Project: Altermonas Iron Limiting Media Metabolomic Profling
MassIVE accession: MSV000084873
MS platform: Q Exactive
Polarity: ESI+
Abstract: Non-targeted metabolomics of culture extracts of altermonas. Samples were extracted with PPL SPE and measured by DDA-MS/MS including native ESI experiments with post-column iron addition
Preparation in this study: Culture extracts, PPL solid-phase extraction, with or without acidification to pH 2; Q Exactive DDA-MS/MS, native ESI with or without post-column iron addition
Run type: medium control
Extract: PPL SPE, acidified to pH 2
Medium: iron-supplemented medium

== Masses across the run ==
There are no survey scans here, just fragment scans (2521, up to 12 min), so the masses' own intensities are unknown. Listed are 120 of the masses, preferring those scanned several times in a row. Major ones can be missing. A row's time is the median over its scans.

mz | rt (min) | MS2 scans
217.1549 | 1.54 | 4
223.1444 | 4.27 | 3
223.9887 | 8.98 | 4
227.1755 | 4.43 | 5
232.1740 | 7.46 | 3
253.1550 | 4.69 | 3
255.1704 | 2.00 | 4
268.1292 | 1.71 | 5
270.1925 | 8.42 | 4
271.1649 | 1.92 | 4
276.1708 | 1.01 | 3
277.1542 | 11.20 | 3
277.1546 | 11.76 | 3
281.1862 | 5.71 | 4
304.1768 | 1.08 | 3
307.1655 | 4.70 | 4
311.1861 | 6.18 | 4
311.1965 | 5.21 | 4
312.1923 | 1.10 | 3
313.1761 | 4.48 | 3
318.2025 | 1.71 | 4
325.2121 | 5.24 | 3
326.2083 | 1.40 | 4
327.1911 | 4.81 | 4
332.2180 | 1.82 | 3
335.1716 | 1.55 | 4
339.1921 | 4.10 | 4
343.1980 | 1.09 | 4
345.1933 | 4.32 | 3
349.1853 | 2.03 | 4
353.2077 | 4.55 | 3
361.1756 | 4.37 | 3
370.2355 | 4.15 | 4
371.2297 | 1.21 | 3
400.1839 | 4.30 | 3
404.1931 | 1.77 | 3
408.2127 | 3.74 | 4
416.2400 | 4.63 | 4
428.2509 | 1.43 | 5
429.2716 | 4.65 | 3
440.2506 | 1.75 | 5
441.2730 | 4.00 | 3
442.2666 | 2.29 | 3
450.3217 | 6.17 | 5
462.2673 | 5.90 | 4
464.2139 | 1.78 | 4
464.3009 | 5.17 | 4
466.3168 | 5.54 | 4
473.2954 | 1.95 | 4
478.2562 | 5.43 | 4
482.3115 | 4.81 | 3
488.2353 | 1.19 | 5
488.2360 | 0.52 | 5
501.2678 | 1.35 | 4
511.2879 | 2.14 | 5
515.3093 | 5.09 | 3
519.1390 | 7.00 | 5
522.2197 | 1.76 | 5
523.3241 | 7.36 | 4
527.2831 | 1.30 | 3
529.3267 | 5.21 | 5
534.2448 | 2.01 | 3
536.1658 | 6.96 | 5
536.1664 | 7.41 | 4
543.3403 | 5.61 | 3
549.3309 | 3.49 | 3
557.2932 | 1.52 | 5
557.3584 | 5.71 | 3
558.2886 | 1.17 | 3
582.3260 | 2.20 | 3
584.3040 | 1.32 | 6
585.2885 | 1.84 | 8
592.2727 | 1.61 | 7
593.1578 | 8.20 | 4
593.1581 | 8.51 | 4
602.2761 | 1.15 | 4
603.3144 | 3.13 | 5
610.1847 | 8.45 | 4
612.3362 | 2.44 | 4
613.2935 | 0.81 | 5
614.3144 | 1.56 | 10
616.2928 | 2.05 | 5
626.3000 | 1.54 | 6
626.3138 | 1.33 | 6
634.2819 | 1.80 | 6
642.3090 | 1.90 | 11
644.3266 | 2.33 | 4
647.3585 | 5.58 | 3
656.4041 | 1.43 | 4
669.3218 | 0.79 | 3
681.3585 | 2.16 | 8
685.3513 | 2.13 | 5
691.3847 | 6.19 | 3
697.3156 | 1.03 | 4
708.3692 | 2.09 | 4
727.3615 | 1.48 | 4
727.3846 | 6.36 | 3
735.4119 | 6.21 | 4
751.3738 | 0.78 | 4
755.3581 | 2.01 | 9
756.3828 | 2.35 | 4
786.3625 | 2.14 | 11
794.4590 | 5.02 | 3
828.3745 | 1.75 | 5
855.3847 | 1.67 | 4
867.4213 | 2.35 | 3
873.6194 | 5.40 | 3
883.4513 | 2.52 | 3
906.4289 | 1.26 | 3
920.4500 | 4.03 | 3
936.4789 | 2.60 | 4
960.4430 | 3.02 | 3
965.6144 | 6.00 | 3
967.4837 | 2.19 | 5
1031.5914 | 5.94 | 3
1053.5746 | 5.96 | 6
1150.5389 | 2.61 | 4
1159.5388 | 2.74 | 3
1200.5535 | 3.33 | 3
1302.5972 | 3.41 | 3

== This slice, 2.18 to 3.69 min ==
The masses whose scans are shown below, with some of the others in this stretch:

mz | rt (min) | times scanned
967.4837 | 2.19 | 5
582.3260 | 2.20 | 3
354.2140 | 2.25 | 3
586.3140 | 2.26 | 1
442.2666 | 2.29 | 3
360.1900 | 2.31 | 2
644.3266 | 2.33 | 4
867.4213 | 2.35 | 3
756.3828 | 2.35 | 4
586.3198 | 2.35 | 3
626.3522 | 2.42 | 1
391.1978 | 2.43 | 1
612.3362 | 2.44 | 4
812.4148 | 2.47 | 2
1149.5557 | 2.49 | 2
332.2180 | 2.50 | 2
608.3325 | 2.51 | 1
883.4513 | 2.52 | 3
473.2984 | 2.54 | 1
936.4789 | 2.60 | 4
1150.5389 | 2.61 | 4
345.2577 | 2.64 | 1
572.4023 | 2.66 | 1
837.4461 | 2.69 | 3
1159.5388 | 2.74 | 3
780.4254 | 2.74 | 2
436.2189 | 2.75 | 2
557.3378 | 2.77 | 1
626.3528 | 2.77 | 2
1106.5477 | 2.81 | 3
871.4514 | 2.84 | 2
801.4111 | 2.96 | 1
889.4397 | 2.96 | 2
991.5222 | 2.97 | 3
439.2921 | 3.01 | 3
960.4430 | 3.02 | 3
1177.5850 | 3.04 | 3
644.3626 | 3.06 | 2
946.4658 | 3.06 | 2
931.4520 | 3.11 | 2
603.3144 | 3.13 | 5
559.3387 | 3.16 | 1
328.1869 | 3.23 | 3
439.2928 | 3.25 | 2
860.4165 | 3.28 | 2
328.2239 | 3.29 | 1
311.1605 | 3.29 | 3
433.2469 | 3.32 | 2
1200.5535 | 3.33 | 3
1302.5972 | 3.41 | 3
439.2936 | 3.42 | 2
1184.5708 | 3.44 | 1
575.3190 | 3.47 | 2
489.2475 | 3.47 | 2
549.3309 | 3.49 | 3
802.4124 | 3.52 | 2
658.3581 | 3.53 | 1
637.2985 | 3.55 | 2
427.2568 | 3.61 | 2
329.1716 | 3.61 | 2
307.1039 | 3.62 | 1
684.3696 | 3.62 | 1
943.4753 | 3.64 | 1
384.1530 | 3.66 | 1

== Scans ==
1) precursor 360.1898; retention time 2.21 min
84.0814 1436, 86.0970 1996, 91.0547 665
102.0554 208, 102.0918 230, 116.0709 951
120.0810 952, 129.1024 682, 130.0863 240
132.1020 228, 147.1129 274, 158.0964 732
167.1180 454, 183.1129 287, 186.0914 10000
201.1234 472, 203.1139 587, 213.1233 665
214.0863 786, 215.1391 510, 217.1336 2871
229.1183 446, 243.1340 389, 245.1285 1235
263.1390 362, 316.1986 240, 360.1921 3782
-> Ion formula probably C19H26N3O4+. Confidence 0.51.
Annotated peaks: 84.0814: C5H10N+; 86.0970: C5H12N+; 91.0547: C7H7+; 116.0709: C5H10NO2+; 120.0810: C8H10N+; 129.1024: C6H13N2O+; 158.0964: C11H12N+; 167.1180: C9H15N2O+; 186.0914: C12H12NO+; 201.1234: C9H17N2O3+; 213.1233: C10H17N2O3+; 214.0863: C13H12NO2+; 215.1391: C10H19N2O3+; 217.1336: C13H17N2O+; 229.1183: C10H17N2O4+; 245.1285: C14H17N2O2+; 360.1921: C19H26N3O4+ (precursor)

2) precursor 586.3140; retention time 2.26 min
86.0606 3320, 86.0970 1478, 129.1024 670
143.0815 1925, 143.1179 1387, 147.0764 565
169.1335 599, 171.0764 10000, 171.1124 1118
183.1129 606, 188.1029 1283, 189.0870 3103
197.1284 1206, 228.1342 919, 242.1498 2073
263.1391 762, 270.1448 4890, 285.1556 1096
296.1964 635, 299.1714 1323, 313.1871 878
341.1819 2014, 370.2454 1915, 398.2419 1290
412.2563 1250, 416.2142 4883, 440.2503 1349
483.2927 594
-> Fragments with one fitting formula: 171.0764 C7H11N2O3+, 147.0764 C5H11N2O3+, 143.1179 C7H15N2O+, 143.0815 C6H11N2O2+, 129.1024 C6H13N2O+, 86.0970 C5H12N+, 86.0606 C4H8NO+.

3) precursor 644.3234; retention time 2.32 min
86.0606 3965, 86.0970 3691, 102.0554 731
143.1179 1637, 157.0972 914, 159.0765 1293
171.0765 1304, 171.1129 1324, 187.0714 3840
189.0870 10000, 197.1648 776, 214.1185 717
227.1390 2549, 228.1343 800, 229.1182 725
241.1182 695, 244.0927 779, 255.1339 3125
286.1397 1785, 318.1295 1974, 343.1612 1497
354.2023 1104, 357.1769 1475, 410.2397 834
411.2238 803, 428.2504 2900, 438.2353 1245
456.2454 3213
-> C27H46N7O11+; most likely C27H45N7O11 as [M+H]+. No structure assigned. Confidence 0.93.
Annotated peaks: 86.0606: C4H8NO+; 86.0970: C5H12N+; 102.0554: C4H8NO2+; 143.1179: C7H15N2O+; 157.0972: C7H13N2O2+; 159.0765: C6H11N2O3+; 171.0765: C7H11N2O3+; 171.1129: C8H15N2O2+; 187.0714: C7H11N2O4+; 189.0870: C7H13N2O4+; 197.1648: C11H21N2O+; 214.1185: C9H16N3O3+; 227.1390: C11H19N2O3+; 228.1343: C10H18N3O3+; 229.1182: C10H17N2O4+; 241.1182: C11H17N2O4+; 244.0927: C9H14N3O5+; 255.1339: C12H19N2O4+; 286.1397: C12H20N3O5+; 318.1295: C12H20N3O7+; 354.2023: C17H28N3O5+

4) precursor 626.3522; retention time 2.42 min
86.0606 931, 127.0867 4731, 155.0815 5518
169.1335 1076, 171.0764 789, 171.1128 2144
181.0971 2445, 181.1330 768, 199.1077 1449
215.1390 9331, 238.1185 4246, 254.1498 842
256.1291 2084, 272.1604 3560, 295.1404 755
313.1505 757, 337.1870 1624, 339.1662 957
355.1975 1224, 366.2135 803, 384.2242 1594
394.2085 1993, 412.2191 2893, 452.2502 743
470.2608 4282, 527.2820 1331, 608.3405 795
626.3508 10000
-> C28H48N7O9+; most likely C28H47N7O9 as [M+H]+. No structure assigned. Confidence 0.93.
Annotated peaks: 86.0606: C4H8NO+; 127.0867: C6H11N2O+; 155.0815: C7H11N2O2+; 169.1335: C9H17N2O+; 171.0764: C7H11N2O3+; 171.1128: C8H15N2O2+; 181.0971: C9H13N2O2+; 181.1330: C10H17N2O+; 199.1077: C9H15N2O3+; 215.1390: C10H19N2O3+; 238.1185: C11H16N3O3+; 254.1498: C12H20N3O3+; 256.1291: C11H18N3O4+; 272.1604: C12H22N3O4+; 295.1404: C13H19N4O4+; 412.2191: C18H30N5O6+; 452.2502: C21H34N5O6+; 470.2608: C21H36N5O7+; 527.2820: C23H39N6O8+; 608.3405: C28H46N7O8+; 626.3508: C28H48N7O9+ (precursor)

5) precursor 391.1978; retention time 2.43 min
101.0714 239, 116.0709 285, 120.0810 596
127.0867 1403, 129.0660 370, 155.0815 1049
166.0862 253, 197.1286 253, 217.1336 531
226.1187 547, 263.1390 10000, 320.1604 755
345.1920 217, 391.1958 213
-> C19H27N4O5+; most likely C19H26N4O5 as [M+H]+. No structure assigned. Confidence 1.00. Likely class: Polypeptides.
Annotated peaks: 120.0810: C8H10N+; 127.0867: C6H11N2O+; 155.0815: C7H11N2O2+; 217.1336: C13H17N2O+; 226.1187: C10H16N3O3+; 263.1390: C14H19N2O3+; 320.1604: C16H22N3O4+; 391.1958: C19H27N4O5+ (precursor)
Chance of each structure for C19H26N4O5 [M+H]+: CC(N)C(=O)NCC(=O)N1CCCC1C(=O)NC(Cc1ccccc1)C(=O)O (in silico) (22%); none of these (78%)

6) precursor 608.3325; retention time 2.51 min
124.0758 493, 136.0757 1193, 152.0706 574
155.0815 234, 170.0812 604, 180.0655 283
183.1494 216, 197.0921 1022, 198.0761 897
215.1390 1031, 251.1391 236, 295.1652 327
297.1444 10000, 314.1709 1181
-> Fragments with one fitting formula: 170.0812 C8H12NO3+, 152.0706 C8H10NO2+, 136.0757 C8H10NO+.

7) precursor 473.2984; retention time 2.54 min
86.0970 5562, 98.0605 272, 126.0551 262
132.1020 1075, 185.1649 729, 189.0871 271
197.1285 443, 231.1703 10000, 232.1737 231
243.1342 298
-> Composition C22H41N4O7+; not identified further. Confidence 0.96.
Annotated peaks: 86.0970: C5H12N+; 132.1020: C6H14NO2+; 185.1649: C10H21N2O+; 197.1285: C10H17N2O2+; 231.1703: C11H23N2O3+

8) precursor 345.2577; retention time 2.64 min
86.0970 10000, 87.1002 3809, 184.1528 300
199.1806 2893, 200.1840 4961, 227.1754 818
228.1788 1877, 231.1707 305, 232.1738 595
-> C17H34N3O4+; most likely C17H33N3O4 as [M+H]+. No structure assigned. What was isolated is the M+1 isotope of that ion. Confidence 0.75.

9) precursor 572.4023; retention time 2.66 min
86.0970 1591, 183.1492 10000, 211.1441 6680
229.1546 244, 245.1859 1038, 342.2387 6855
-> Fragments with one fitting formula: 86.0970 C5H12N+. Often a marker: 86.0970 (leucine or isoleucine immonium); isomers are possible.

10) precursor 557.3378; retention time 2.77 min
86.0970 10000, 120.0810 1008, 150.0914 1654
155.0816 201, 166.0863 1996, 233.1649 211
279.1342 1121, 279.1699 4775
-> Tentative formulas, best first: C35H45N2O4+ 0.53. The first would be C35H44N2O4 as [M+H]+. Under C35H45N2O4+: fragment formulas: 279.1699 C15H23N2O3+, 279.1342 C14H19N2O4+, 166.0863 C9H12NO2+, 150.0914 C9H12NO+, 120.0810 C8H10N+, 86.0970 C5H12N+.

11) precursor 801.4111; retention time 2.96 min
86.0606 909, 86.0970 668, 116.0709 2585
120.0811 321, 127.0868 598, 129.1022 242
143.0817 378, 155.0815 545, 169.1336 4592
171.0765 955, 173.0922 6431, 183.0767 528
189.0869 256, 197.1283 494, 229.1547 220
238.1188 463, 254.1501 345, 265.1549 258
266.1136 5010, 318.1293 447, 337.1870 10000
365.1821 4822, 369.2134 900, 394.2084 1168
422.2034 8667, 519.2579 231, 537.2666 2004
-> Fragments with one fitting formula: 173.0922 C7H13N2O3+, 171.0765 C7H11N2O3+, 169.1336 C9H17N2O+, 155.0815 C7H11N2O2+, 127.0868 C6H11N2O+, 116.0709 C5H10NO2+, 86.0970 C5H12N+, 86.0606 C4H8NO+.

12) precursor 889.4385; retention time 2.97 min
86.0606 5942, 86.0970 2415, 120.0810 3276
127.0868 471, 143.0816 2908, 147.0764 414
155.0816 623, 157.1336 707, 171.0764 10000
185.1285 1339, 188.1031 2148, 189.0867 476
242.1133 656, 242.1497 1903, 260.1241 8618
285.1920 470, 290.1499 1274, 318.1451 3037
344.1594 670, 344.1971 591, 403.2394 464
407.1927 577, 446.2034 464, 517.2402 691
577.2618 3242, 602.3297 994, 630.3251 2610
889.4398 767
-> Ion formula probably C40H61N10O13+. Confidence 0.56.
Annotated peaks: 86.0606: C4H8NO+; 86.0970: C5H12N+; 120.0810: C8H10N+; 127.0868: C6H11N2O+; 143.0816: C6H11N2O2+; 147.0764: C5H11N2O3+; 155.0816: C7H11N2O2+; 157.1336: C8H17N2O+; 171.0764: C7H11N2O3+; 185.1285: C9H17N2O2+; 188.1031: C7H14N3O3+; 189.0867: C7H13N2O4+; 242.1133: C10H16N3O4+; 242.1497: C11H20N3O3+; 260.1241: C10H18N3O5+; 285.1920: C13H25N4O3+; 290.1499: C15H20N3O3+; 344.1971: C19H26N3O3+; 889.4398: C40H61N10O13+ (precursor)

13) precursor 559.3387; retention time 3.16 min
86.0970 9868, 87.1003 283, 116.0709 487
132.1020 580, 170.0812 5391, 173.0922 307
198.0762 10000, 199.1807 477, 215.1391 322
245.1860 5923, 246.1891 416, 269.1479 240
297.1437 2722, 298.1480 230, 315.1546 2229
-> Tentative formulas, best first: C31H47N2O7+ 0.47. Fragments with one fitting formula: 170.0812 C8H12NO3+, 132.1020 C6H14NO2+, 86.0970 C5H12N+. Often a marker: 86.0970 (leucine or isoleucine immonium); isomers are possible.

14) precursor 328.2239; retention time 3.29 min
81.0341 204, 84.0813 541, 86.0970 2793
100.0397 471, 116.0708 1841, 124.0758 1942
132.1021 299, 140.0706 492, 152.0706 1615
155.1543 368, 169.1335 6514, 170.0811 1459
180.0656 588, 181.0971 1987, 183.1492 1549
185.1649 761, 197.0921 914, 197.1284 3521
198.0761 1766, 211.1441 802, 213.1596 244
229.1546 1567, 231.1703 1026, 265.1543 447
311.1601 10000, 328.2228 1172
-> C16H30N3O4+; most likely C16H29N3O4 as [M+H]+. No structure assigned. Confidence 0.99.
Annotated peaks: 84.0813: C5H10N+; 86.0970: C5H12N+; 100.0397: C4H6NO2+; 116.0708: C5H10NO2+; 124.0758: C7H10NO+; 140.0706: C7H10NO2+; 152.0706: C8H10NO2+; 169.1335: C9H17N2O+; 170.0811: C8H12NO3+; 180.0656: C9H10NO3+; 181.0971: C9H13N2O2+; 183.1492: C10H19N2O+; 185.1649: C10H21N2O+; 197.0921: C9H13N2O3+; 197.1284: C10H17N2O2+; 198.0761: C9H12NO4+; 211.1441: C11H19N2O2+; 229.1546: C11H21N2O3+; 231.1703: C11H23N2O3+; 265.1543: C14H21N2O3+; 328.2228: C16H30N3O4+ (precursor)

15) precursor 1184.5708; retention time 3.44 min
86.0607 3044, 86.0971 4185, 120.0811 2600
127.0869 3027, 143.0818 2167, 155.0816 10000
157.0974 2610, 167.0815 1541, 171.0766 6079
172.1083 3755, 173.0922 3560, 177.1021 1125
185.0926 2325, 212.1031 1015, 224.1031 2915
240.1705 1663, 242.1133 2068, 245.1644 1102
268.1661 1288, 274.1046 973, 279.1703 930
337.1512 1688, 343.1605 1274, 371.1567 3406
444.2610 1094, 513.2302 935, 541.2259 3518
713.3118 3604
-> Fragments with one fitting formula: 173.0922 C7H13N2O3+, 172.1083 C7H14N3O2+, 171.0766 C7H11N2O3+, 167.0815 C8H11N2O2+, 157.0974 C7H13N2O2+, 155.0816 C7H11N2O2+, 143.0818 C6H11N2O2+, 127.0869 C6H11N2O+, 120.0811 C8H10N+, 86.0971 C5H12N+, 86.0607 C4H8NO+. Often a marker: 120.0811 (phenylalanine immonium), 86.0971 (leucine or isoleucine immonium); isomers are possible.

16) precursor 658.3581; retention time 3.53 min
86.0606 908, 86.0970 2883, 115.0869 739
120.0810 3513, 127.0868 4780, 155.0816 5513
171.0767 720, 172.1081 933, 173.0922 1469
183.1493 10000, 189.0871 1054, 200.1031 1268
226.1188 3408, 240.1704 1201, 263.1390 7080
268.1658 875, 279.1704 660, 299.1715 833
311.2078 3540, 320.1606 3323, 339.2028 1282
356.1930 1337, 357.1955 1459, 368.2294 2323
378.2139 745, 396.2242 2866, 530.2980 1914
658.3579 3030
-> C32H48N7O8+; most likely C32H47N7O8 as [M+H]+. No structure assigned. Confidence 0.99. Likely class: Polypeptides.
Annotated peaks: 86.0606: C4H8NO+; 86.0970: C5H12N+; 115.0869: C5H11N2O+; 120.0810: C8H10N+; 127.0868: C6H11N2O+; 155.0816: C7H11N2O2+; 171.0767: C7H11N2O3+; 172.1081: C7H14N3O2+; 173.0922: C7H13N2O3+; 183.1493: C10H19N2O+; 189.0871: C7H13N2O4+; 200.1031: C8H14N3O3+; 226.1188: C10H16N3O3+; 240.1704: C12H22N3O2+; 263.1390: C14H19N2O3+; 268.1658: C13H22N3O3+; 279.1704: C15H23N2O3+; 320.1606: C16H22N3O4+; 356.1930: C15H26N5O5+; 357.1955: C24H25N2O+; 396.2242: C18H30N5O5+; 530.2980: C27H40N5O6+; 658.3579: C32H48N7O8+ (precursor)

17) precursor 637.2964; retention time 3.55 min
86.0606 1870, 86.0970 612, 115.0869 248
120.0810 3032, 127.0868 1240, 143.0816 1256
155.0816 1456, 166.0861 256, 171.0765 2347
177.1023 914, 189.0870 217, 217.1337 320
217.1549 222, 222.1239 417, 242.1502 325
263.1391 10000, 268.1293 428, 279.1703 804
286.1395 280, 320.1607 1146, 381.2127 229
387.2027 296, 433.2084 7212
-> C32H41N6O8+; most likely C32H40N6O8 as [M+H]+. No structure assigned. Confidence 0.92.
Annotated peaks: 86.0606: C4H8NO+; 86.0970: C5H12N+; 120.0810: C8H10N+; 127.0868: C6H11N2O+; 143.0816: C6H11N2O2+; 155.0816: C7H11N2O2+; 171.0765: C7H11N2O3+; 177.1023: C10H13N2O+; 222.1239: C11H16N3O2+; 263.1391: C14H19N2O3+; 268.1293: C12H18N3O4+; 279.1703: C15H23N2O3+; 320.1607: C16H22N3O4+; 433.2084: C21H29N4O6+
Chance of each structure for C32H40N6O8 [M+H]+: NCC(=O)NC(Cc1ccccc1)C(=O)N1CC(O)CC1C(=O)NCC(=O)N1CCCC1C(=O)NC(Cc1ccccc1)C(=O)O (in silico) (16%); none of these (84%)

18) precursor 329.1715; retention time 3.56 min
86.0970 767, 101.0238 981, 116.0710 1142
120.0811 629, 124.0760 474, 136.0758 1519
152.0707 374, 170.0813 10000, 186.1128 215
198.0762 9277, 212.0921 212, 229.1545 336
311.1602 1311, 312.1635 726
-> C15H25N2O6+; most likely C15H24N2O6 as [M+H]+. No structure assigned. Confidence 0.99.
Annotated peaks: 86.0970: C5H12N+; 101.0238: C4H5O3+; 116.0710: C5H10NO2+; 120.0811: C8H10N+; 124.0760: C7H10NO+; 136.0758: C8H10NO+; 170.0813: C8H12NO3+; 198.0762: C9H12NO4+; 311.1602: C15H23N2O5+
Chance of each structure for C15H24N2O6 [M+H]+: CCC(C)C(NC(=O)C1CCCN1C(=O)CCC(=O)O)C(=O)O (in silico) (14%); CC(C)CC(NC(=O)C1CCCN1C(=O)CCC(=O)O)C(=O)O (in silico) (6%); none of these (80%)

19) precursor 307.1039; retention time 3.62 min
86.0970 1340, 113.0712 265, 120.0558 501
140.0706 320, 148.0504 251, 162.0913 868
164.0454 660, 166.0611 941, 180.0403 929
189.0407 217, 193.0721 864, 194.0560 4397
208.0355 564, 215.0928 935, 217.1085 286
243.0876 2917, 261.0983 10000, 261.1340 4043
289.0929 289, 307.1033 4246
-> C13H15N4O5+; most likely C13H14N4O5 as [M+H]+. No structure assigned. Confidence 0.98. Likely class: Carboxylic acids and derivatives.
Annotated peaks: 120.0558: C6H6N3+; 162.0913: C10H12NO+; 164.0454: C7H6N3O2+; 166.0611: C7H8N3O2+; 180.0403: C7H6N3O3+; 193.0721: C8H9N4O2+; 194.0560: C8H8N3O3+; 208.0355: C8H6N3O4+; 215.0928: C11H11N4O+; 243.0876: C12H11N4O2+; 261.0983: C12H13N4O3+; 307.1033: C13H15N4O5+ (precursor)

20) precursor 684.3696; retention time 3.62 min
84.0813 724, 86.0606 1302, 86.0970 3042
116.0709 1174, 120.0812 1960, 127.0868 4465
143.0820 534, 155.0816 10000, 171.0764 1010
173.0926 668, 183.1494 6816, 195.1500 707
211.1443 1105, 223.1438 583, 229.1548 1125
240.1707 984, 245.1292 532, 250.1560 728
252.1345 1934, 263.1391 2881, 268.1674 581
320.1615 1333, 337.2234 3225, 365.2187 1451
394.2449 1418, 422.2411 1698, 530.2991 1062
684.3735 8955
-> C34H50N7O8+; most likely C34H49N7O8 as [M+H]+. No structure assigned. Confidence 0.97. Likely class: Polypeptides.
Annotated peaks: 84.0813: C5H10N+; 86.0606: C4H8NO+; 86.0970: C5H12N+; 116.0709: C5H10NO2+; 120.0812: C8H10N+; 127.0868: C6H11N2O+; 143.0820: C6H11N2O2+; 155.0816: C7H11N2O2+; 171.0764: C7H11N2O3+; 173.0926: C7H13N2O3+; 183.1494: C10H19N2O+; 195.1500: C11H19N2O+; 211.1443: C11H19N2O2+; 223.1438: C12H19N2O2+; 229.1548: C11H21N2O3+; 240.1707: C12H22N3O2+; 245.1292: C14H17N2O2+; 250.1560: C13H20N3O2+; 252.1345: C12H18N3O3+; 263.1391: C14H19N2O3+; 422.2411: C20H32N5O5+; 684.3735: C34H50N7O8+ (precursor)
Chance of each structure for C34H49N7O8 [M+H]+: CC(C)CC(NC(=O)C1CCCN1C(=O)CNC(=O)C1CCCN1)C(=O)NCC(=O)N1CCCC1C(=O)NC(Cc1ccccc1)C(=O)O (in silico) (6%); CCC(C)C(NC(=O)C1CCCN1C(=O)CNC(=O)C1CCCN1)C(=O)NCC(=O)N1CCCC1C(=O)NC(Cc1ccccc1)C(=O)O (in silico) (6%); none of these (88%)

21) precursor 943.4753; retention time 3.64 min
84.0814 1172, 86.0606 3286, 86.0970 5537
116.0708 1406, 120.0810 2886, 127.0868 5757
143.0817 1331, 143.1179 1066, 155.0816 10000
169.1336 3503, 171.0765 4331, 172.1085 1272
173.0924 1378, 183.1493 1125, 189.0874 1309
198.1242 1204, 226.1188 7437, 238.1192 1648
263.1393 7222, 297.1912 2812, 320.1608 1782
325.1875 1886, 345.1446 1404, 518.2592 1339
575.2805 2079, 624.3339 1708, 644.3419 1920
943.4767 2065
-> Fragments with one fitting formula: 173.0924 C7H13N2O3+, 171.0765 C7H11N2O3+, 169.1336 C9H17N2O+, 155.0816 C7H11N2O2+, 143.1179 C7H15N2O+, 143.0817 C6H11N2O2+, 127.0868 C6H11N2O+, 120.0810 C8H10N+, 116.0708 C5H10NO2+, 86.0970 C5H12N+, 86.0606 C4H8NO+, 84.0814 C5H10N+. Often a marker: 120.0810 (phenylalanine immonium), 86.0970 (leucine or isoleucine immonium); isomers are possible.

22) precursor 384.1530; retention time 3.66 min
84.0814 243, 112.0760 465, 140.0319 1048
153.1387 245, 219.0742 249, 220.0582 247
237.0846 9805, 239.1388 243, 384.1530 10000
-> C18H23N3NaO5+; most likely C18H23N3O5 as [M+Na]+. No structure assigned. Confidence 0.98.
Annotated peaks: 112.0760: C6H10NO+; 140.0319: C4H7NNaO3+; 237.0846: C9H14N2NaO4+; 384.1530: C18H23N3NaO5+ (precursor)

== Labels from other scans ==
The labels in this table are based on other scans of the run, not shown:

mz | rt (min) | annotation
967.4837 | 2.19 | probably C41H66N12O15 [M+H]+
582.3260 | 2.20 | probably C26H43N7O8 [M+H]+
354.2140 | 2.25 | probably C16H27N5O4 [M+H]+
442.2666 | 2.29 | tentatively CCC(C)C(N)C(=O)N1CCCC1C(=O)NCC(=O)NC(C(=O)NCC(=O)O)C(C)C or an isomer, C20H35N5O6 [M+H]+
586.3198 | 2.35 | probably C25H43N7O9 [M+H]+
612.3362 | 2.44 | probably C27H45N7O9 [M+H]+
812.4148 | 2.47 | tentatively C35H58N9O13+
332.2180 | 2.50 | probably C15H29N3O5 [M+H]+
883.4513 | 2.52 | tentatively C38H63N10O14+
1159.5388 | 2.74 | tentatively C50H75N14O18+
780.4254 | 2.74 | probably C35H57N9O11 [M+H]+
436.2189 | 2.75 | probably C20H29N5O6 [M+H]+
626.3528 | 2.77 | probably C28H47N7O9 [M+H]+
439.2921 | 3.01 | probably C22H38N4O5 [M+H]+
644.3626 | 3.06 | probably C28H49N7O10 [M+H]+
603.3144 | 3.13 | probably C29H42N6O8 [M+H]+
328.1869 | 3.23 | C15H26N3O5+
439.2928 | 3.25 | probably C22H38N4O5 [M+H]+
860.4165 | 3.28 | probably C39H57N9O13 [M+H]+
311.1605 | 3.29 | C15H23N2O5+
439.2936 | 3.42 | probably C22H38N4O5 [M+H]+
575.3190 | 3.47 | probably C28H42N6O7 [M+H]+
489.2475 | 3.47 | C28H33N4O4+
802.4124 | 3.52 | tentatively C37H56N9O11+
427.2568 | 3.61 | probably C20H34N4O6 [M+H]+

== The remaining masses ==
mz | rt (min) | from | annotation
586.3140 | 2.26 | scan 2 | unassigned
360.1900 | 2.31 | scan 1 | tentatively C19H26N3O4+
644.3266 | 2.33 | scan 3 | probably C27H45N7O11 [M+H]+
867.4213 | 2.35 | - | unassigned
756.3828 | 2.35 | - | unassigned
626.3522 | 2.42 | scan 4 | probably C28H47N7O9 [M+H]+
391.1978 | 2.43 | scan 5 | probably C19H26N4O5 [M+H]+
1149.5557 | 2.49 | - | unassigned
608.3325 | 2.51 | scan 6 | unassigned
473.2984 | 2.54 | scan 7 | C22H41N4O7+
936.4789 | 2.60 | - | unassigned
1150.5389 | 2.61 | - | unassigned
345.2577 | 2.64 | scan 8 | perhaps an isotope peak of C17H34N3O4+
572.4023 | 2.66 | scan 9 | unassigned
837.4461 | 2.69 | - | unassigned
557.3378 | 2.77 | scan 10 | unassigned
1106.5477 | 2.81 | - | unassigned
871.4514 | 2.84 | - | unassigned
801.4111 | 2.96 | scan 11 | unassigned
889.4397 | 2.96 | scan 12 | tentatively C40H61N10O13+
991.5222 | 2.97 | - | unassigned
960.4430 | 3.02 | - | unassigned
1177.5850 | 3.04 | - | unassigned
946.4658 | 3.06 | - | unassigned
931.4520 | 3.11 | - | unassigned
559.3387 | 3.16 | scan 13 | unassigned
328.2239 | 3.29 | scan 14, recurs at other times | probably C16H29N3O4 [M+H]+ (perhaps background, or a peak's tail)
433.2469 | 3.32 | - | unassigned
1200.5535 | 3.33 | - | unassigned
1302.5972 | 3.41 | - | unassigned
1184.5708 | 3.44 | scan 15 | unassigned
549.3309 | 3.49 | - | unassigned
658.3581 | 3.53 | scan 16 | probably C32H47N7O8 [M+H]+
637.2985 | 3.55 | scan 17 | probably C32H40N6O8 [M+H]+
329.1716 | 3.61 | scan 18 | probably C15H24N2O6 [M+H]+
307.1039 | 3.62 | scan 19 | probably C13H14N4O5 [M+H]+
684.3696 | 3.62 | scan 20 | probably C34H49N7O8 [M+H]+
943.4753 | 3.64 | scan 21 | unassigned
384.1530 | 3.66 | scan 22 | probably C18H23N3O5 [M+Na]+